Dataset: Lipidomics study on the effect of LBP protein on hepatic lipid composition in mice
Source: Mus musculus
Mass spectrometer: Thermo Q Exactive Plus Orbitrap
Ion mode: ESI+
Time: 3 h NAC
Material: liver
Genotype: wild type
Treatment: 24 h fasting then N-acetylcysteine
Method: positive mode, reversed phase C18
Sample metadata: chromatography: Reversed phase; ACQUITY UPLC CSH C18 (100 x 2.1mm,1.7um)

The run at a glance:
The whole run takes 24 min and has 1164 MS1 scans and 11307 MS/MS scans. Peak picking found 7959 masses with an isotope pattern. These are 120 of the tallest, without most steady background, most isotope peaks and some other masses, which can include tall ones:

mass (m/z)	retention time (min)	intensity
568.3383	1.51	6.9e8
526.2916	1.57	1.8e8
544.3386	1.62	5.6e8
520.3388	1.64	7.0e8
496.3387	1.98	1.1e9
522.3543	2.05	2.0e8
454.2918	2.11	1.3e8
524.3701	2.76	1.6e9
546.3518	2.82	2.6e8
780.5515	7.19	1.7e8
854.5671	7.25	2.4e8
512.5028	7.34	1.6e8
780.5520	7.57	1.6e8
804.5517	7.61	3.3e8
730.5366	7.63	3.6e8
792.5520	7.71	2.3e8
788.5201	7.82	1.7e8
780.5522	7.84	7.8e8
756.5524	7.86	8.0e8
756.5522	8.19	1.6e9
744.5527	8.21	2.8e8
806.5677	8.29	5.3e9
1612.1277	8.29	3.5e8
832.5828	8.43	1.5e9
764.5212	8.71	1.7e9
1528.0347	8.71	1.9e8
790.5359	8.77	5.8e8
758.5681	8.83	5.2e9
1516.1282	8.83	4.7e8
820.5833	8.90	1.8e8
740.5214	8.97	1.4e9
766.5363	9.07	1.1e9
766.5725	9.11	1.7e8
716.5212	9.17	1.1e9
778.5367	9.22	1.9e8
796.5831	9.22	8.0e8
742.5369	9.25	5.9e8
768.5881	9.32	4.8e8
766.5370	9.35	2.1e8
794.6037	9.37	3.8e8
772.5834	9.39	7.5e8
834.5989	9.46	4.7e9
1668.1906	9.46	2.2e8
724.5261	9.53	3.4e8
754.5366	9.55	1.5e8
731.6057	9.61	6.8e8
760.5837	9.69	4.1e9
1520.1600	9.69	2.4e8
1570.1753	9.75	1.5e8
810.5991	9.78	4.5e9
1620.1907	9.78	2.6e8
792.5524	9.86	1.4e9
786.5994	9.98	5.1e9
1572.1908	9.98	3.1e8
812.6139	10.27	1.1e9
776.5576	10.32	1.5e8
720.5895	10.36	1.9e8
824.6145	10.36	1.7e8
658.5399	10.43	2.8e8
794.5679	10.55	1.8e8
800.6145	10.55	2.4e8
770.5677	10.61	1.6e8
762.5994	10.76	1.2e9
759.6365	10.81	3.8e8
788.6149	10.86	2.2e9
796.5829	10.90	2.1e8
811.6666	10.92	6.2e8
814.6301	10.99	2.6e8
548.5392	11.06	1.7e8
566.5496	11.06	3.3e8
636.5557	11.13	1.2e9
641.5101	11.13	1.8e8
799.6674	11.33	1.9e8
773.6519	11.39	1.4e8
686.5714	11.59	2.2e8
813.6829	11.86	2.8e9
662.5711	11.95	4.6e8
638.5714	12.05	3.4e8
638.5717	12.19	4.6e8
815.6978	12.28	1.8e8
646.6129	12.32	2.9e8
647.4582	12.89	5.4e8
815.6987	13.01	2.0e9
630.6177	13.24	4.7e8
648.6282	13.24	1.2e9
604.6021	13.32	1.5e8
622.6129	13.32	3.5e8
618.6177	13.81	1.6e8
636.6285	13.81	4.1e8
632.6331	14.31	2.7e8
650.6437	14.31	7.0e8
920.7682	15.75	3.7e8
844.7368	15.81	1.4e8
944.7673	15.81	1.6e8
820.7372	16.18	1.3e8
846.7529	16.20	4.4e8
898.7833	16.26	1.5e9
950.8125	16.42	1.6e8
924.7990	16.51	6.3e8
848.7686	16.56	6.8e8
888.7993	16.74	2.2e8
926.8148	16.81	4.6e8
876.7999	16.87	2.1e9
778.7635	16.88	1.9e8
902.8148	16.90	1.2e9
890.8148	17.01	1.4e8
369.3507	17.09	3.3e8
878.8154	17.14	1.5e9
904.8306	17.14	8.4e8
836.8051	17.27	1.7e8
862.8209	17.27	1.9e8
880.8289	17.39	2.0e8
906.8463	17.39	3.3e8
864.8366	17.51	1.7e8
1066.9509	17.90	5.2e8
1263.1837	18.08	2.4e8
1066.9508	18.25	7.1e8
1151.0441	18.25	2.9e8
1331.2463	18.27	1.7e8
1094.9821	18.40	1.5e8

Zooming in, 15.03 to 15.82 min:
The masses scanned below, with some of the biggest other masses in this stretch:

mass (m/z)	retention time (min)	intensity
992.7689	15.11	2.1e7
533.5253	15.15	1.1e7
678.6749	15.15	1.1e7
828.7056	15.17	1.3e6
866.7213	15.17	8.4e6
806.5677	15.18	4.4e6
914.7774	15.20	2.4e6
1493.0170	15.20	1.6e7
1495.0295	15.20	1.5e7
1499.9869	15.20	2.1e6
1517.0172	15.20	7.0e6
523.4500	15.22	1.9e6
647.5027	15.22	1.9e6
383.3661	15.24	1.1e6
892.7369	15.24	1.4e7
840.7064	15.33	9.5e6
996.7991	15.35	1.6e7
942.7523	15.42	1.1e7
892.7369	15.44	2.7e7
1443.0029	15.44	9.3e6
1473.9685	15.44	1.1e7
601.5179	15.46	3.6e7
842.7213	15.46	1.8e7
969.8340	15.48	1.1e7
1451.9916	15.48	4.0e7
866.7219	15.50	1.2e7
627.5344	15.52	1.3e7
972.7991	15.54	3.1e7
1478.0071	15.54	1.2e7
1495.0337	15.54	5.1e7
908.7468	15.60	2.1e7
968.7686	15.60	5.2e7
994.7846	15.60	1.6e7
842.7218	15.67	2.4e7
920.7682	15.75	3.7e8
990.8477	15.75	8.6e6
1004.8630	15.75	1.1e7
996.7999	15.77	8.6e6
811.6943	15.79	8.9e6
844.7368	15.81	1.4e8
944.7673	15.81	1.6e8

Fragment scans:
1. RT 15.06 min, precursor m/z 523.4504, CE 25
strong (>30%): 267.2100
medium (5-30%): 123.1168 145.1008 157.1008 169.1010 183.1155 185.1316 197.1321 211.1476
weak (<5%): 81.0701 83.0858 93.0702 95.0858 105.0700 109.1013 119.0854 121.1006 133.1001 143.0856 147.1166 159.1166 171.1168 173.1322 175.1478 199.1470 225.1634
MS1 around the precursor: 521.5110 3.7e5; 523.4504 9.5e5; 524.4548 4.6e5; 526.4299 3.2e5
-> The ion is C36H59O2+. (p = 0.96).
Peak formulas, by exact mass: 95.0858: C7H11+; 109.1013: C8H13+; 123.1168: C9H15+; 145.1008: C11H13+; 157.1008: C12H13+; 169.1010: C13H13+; 171.1168: C13H15+; 197.1321: C15H17+; 211.1476: C16H19+; 267.2100: C20H27+

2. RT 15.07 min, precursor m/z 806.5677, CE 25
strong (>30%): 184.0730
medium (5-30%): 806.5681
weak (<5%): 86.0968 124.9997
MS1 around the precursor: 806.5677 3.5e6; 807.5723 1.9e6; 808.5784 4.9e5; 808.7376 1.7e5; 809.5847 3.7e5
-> [M+H]+ of PC 38:6, C46H80NO8P. (p = 0.97).
Peak formulas, by exact mass: 86.0968: C5H12N+; 184.0730: C5H15NO4P+; 806.5681: C46H81NO8P+ precursor

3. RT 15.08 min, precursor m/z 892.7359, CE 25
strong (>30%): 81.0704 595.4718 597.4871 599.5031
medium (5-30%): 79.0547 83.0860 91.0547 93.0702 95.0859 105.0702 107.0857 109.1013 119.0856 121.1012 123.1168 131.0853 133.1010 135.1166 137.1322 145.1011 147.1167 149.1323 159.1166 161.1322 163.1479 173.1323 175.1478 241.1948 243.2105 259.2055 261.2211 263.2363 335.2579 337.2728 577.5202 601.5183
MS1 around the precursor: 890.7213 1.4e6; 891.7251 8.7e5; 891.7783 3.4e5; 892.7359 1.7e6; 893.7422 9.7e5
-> triacylglycerol; TG 54:8; C57H94O6; [M+NH4]+. Only the total of carbons and double bonds is known.
Peak formulas, by exact mass: 79.0547: C6H7+; 81.0704: C6H9+; 83.0860: C6H11+; 91.0547: C7H7+; 93.0702: C7H9+; 95.0859: C7H11+; 105.0702: C8H9+; 107.0857: C8H11+; 109.1013: C8H13+; 119.0856: C9H11+; 121.1012: C9H13+; 123.1168: C9H15+; 131.0853: C10H11+; 133.1010: C10H13+; 135.1166: C10H15+; 137.1322: C10H17+; 145.1011: C11H13+; 147.1167: C11H15+; 149.1323: C11H17+; 159.1166: C12H15+; 161.1322: C12H17+; 163.1479: C12H19+; 173.1323: C13H17+; 175.1478: C13H19+; 241.1948: C18H25+; 243.2105: C18H27+; 259.2055: C18H27O+; 261.2211: C18H29O+; 263.2363: C18H31O+; 335.2579: C21H35O3+; 337.2728: C21H37O3+; 577.5202: C37H69O4+; 595.4718: C39H63O4+; 597.4871: C39H65O4+; 599.5031: C39H67O4+; 601.5183: C39H69O4+

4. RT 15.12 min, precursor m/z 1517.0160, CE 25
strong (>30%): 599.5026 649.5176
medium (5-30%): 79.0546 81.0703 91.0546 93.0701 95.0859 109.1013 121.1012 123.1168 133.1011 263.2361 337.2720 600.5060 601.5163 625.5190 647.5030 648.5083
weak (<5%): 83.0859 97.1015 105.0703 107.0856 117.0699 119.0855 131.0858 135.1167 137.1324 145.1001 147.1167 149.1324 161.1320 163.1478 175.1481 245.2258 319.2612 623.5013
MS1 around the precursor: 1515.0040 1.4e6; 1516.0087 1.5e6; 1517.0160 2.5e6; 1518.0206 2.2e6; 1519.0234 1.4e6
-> Best ion formula, uncertain: C85H148NO17P2+. Much of the strong signal is not assigned to this ion.

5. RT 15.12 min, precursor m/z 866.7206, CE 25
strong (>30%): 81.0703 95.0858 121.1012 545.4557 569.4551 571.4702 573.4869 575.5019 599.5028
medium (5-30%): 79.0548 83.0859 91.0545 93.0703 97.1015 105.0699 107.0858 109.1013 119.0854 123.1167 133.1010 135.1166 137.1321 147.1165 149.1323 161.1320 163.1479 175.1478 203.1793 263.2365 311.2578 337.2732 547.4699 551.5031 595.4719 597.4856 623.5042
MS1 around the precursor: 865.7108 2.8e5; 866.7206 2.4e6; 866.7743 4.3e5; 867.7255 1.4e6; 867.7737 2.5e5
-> Level 3: TG 52:7 | C55H92O6 | [M+NH4]+. Sum composition; the individual chains are not resolved.
Peak formulas, by exact mass: 79.0548: C6H7+; 81.0703: C6H9+; 83.0859: C6H11+; 91.0545: C7H7+; 93.0703: C7H9+; 95.0858: C7H11+; 97.1015: C7H13+; 105.0699: C8H9+; 107.0858: C8H11+; 109.1013: C8H13+; 119.0854: C9H11+; 121.1012: C9H13+; 123.1167: C9H15+; 133.1010: C10H13+; 135.1166: C10H15+; 137.1321: C10H17+; 147.1165: C11H15+; 149.1323: C11H17+; 161.1320: C12H17+; 163.1479: C12H19+; 175.1478: C13H19+; 203.1793: C15H23+; 263.2365: C18H31O+; 311.2578: C19H35O3+; 337.2732: C21H37O3+; 545.4557: C35H61O4+; 551.5031: C35H67O4+; 569.4551: C37H61O4+; 573.4869: C37H65O4+; 575.5019: C37H67O4+; 595.4719: C39H63O4+; 599.5028: C39H67O4+; 623.5042: C41H67O4+

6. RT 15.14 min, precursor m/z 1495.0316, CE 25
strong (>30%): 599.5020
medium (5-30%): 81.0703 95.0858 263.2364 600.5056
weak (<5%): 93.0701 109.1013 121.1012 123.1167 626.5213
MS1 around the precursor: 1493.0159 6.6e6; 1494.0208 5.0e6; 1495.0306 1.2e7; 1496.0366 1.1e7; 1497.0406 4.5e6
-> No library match. No confident formula. Fragments with one fitting formula: 95.0858 C7H11+, 81.0703 C6H9+.

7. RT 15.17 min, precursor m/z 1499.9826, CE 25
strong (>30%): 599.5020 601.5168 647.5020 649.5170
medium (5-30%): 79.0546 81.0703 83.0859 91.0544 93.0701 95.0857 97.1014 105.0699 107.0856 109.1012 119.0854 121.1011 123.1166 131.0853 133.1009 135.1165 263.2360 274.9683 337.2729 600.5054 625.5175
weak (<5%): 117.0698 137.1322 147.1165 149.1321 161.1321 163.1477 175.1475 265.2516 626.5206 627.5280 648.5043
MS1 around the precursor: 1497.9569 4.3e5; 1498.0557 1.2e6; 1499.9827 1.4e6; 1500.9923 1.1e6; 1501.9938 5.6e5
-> The ion is C85H143O17P2+. What was isolated is the M+2 isotope of that ion.

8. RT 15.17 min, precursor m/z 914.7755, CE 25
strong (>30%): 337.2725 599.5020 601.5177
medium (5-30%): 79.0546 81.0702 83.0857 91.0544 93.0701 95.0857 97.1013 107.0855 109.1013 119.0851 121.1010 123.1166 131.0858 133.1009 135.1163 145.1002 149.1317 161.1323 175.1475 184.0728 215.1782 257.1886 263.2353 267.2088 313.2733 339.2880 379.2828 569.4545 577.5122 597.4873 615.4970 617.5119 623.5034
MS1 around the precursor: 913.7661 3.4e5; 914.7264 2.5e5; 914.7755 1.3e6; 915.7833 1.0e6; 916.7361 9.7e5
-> Ion C57H104NO7+, likely [M+NH4]+ of C57H100O7; structure open. (p = 0.93). Class: Glycerolipids.
Peak formulas, by exact mass: 79.0546: C6H7+; 81.0702: C6H9+; 83.0857: C6H11+; 91.0544: C7H7+; 93.0701: C7H9+; 95.0857: C7H11+; 97.1013: C7H13+; 107.0855: C8H11+; 109.1013: C8H13+; 119.0851: C9H11+; 121.1010: C9H13+; 123.1166: C9H15+; 131.0858: C10H11+; 133.1009: C10H13+; 135.1163: C10H15+; 161.1323: C12H17+; 175.1475: C13H19+; 313.2733: C19H37O3+; 597.4873: C39H65O4+; 599.5020: C39H67O4+; 601.5177: C39H69O4+; 615.4970: C39H67O5+

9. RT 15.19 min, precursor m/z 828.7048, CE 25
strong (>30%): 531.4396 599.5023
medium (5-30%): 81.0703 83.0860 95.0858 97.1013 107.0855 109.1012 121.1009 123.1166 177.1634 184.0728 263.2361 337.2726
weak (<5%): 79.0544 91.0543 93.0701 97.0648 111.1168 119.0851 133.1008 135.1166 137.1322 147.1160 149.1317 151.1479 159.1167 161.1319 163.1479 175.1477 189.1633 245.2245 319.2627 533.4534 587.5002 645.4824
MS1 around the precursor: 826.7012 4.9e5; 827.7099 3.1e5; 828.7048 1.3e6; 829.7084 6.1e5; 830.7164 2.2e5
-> [M+NH4]+ of TG 49:5, C52H90O6 (rule-based lipid annotation).
Peak formulas, by exact mass: 81.0703: C6H9+; 83.0860: C6H11+; 93.0701: C7H9+; 95.0858: C7H11+; 97.1013: C7H13+; 107.0855: C8H11+; 109.1012: C8H13+; 121.1009: C9H13+; 123.1166: C9H15+; 133.1008: C10H13+; 135.1166: C10H15+; 163.1479: C12H19+; 177.1634: C13H21+; 531.4396: C34H59O4+; 599.5023: C39H67O4+

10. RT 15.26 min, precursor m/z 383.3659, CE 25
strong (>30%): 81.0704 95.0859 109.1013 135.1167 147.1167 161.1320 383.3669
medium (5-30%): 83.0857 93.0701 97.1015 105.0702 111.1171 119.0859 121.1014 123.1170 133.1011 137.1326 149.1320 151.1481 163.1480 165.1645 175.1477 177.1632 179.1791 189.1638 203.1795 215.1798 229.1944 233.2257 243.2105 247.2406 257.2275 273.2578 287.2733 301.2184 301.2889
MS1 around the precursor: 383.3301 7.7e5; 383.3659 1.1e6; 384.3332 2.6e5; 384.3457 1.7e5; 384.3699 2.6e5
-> The ion is C28H47+. (p = 1.00).
Peak formulas, by exact mass: 81.0704: C6H9+; 83.0857: C6H11+; 93.0701: C7H9+; 95.0859: C7H11+; 97.1015: C7H13+; 105.0702: C8H9+; 109.1013: C8H13+; 111.1171: C8H15+; 119.0859: C9H11+; 121.1014: C9H13+; 123.1170: C9H15+; 133.1011: C10H13+; 135.1167: C10H15+; 137.1326: C10H17+; 147.1167: C11H15+; 149.1320: C11H17+; 151.1481: C11H19+; 161.1320: C12H17+; 163.1480: C12H19+; 165.1645: C12H21+; 175.1477: C13H19+; 177.1632: C13H21+; 179.1791: C13H23+; 189.1638: C14H21+; 203.1795: C15H23+; 215.1798: C16H23+; 233.2257: C17H29+; 243.2105: C18H27+; 257.2275: C19H29+; 273.2578: C20H33+; 287.2733: C21H35+ (C7H12 lost); 301.2889: C22H37+ (C6H10 lost); 383.3669: C28H47+ precursor
Ranked candidates: Campesterol, CC(C)C(C)CCC(C)C1CCC2C3CC=C4CC(O)CCC4(C)C3CCC12C as [M+H-H2O]+ (26%); 6alpha-hydroxycampestanol, CC(C)C(C)CCC(C)C1CCC2C3CC(O)C4CC(O)CCC4(C)C3CCC12C as [M+H-2H2O]+ (4%); not listed (70%)

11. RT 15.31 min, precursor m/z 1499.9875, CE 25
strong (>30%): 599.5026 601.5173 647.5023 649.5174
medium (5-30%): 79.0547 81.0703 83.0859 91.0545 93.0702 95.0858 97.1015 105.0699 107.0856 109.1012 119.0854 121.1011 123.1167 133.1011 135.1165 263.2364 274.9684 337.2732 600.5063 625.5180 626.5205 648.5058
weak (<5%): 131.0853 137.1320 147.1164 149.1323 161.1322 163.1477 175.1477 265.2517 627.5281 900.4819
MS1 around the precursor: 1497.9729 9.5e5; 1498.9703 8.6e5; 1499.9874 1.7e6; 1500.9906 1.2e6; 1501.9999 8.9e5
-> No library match. No confident formula. Fragments with one fitting formula: 135.1165 C10H15+, 133.1011 C10H13+, 123.1167 C9H15+, 121.1011 C9H13+, 119.0854 C9H11+, 109.1012 C8H13+, 107.0856 C8H11+, 105.0699 C8H9+, 97.1015 C7H13+, 95.0858 C7H11+, 93.0702 C7H9+, 91.0545 C7H7+, 83.0859 C6H11+, 81.0703 C6H9+, 79.0547 C6H7+.

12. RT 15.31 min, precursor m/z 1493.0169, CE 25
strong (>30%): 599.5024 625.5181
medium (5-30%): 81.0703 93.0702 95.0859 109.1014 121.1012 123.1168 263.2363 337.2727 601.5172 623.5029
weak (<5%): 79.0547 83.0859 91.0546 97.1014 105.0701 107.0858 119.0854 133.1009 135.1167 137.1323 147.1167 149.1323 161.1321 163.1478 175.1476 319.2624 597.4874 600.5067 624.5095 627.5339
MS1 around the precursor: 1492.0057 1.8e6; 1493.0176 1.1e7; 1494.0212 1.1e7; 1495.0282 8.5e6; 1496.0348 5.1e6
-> Best ion formula, uncertain: C83H148NO17P2+. Much of the strong signal is not assigned to this ion.

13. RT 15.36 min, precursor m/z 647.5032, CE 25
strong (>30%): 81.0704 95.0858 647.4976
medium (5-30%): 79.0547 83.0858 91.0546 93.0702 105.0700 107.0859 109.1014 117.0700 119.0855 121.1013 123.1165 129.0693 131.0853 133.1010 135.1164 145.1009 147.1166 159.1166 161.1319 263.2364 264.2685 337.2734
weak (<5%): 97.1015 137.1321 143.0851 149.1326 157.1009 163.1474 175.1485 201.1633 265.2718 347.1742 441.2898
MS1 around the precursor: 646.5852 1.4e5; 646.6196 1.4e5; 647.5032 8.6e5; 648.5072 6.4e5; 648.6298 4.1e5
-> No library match. No confident formula. Fragments with one fitting formula: 159.1166 C12H15+, 157.1009 C12H13+, 149.1326 C11H17+, 147.1166 C11H15+, 145.1009 C11H13+, 143.0851 C11H11+, 137.1321 C10H17+, 135.1164 C10H15+, 133.1010 C10H13+, 131.0853 C10H11+, 123.1165 C9H15+, 121.1013 C9H13+, 119.0855 C9H11+, 117.0700 C9H9+, 109.1014 C8H13+, 107.0859 C8H11+, 105.0700 C8H9+, 97.1015 C7H13+, 95.0858 C7H11+, 93.0702 C7H9+, 91.0546 C7H7+, 83.0858 C6H11+, 81.0704 C6H9+, 79.0547 C6H7+.

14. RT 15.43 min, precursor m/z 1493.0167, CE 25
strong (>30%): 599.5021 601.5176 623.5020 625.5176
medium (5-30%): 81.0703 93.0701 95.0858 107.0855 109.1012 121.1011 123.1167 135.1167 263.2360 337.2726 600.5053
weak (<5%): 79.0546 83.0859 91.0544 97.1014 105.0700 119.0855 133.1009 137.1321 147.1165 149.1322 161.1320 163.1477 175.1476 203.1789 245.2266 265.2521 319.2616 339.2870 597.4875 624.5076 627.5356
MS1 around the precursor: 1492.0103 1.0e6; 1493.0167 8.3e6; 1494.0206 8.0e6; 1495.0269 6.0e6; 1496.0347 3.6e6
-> Best ion formula, uncertain: C83H148NO17P2+. Much of the strong signal is not assigned to this ion.

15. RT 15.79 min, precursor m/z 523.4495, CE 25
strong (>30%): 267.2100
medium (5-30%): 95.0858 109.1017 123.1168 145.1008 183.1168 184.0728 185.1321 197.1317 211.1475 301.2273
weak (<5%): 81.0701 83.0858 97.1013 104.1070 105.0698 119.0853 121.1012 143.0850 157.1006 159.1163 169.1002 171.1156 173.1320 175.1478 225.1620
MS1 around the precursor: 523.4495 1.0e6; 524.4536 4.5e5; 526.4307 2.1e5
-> The ion is C36H59O2+. (p = 0.96).
Peak formulas, by exact mass: 95.0858: C7H11+; 109.1017: C8H13+; 123.1168: C9H15+; 145.1008: C11H13+; 183.1168: C14H15+; 185.1321: C14H17+; 211.1475: C16H19+; 267.2100: C20H27+
Ranked candidates: CCCCCCCCCCCCCCCC(=O)OCC=C(C)C=CC=C(C)C#CC1=C(C)CCCC1(C)C as [M+H]+ (in silico) (7%); CCCCCCCCCCCCCCCC(=O)OCC=C(C)C(O)C#CC(C)=CCC1=C(C)CCCC1(C)C as [M+H-H2O]+ (3%); not listed (90%)

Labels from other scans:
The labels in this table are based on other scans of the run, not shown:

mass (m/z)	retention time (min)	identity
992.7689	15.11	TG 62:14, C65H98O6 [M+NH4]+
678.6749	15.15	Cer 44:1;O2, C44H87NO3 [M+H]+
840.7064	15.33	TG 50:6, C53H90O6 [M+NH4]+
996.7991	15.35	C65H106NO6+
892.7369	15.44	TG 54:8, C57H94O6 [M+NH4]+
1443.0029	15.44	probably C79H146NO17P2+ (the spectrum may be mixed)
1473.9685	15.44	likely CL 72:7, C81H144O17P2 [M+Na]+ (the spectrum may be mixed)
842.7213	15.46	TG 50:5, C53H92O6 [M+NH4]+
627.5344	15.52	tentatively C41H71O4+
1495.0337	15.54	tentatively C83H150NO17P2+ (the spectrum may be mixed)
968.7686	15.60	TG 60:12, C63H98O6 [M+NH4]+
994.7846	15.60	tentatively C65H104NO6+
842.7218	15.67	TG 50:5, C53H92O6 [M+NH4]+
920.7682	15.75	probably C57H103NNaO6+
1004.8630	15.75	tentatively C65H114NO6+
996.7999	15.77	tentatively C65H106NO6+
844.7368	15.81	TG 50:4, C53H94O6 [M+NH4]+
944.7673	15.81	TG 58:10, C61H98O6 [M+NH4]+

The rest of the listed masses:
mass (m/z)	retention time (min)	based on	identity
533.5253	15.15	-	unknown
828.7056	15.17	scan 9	TG 49:5, C52H90O6 [M+NH4]+
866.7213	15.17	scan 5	TG 52:7, C55H92O6 [M+NH4]+
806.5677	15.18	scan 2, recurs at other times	PC 38:6, C46H80NO8P [M+H]+ (perhaps background, or a peak's tail)
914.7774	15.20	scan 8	probably C57H100O7 [M+NH4]+
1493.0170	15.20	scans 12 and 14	tentatively C83H148NO17P2+ (the spectrum may be mixed)
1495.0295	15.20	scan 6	unknown
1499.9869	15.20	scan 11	unknown
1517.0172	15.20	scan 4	tentatively C85H148NO17P2+ (the spectrum may be mixed)
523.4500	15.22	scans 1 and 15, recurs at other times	C36H59O2+ (perhaps background, or a peak's tail)
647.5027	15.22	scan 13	unknown
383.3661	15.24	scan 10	C28H47+
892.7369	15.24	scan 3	TG 54:8, C57H94O6 [M+NH4]+
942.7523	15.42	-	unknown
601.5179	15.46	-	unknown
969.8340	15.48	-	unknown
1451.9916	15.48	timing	probably [M+H]+ of the molecule that gives 1473.9685 (likely CL 72:7)
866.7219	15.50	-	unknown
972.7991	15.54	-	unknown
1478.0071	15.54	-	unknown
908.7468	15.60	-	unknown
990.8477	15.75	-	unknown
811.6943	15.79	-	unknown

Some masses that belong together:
- At 15.44 min, 2 masses probably come from one molecule, likely CL 72:7 (C81H144O17P2): 1473.9685 [M+Na]+ and 1451.9916 [M+H]+.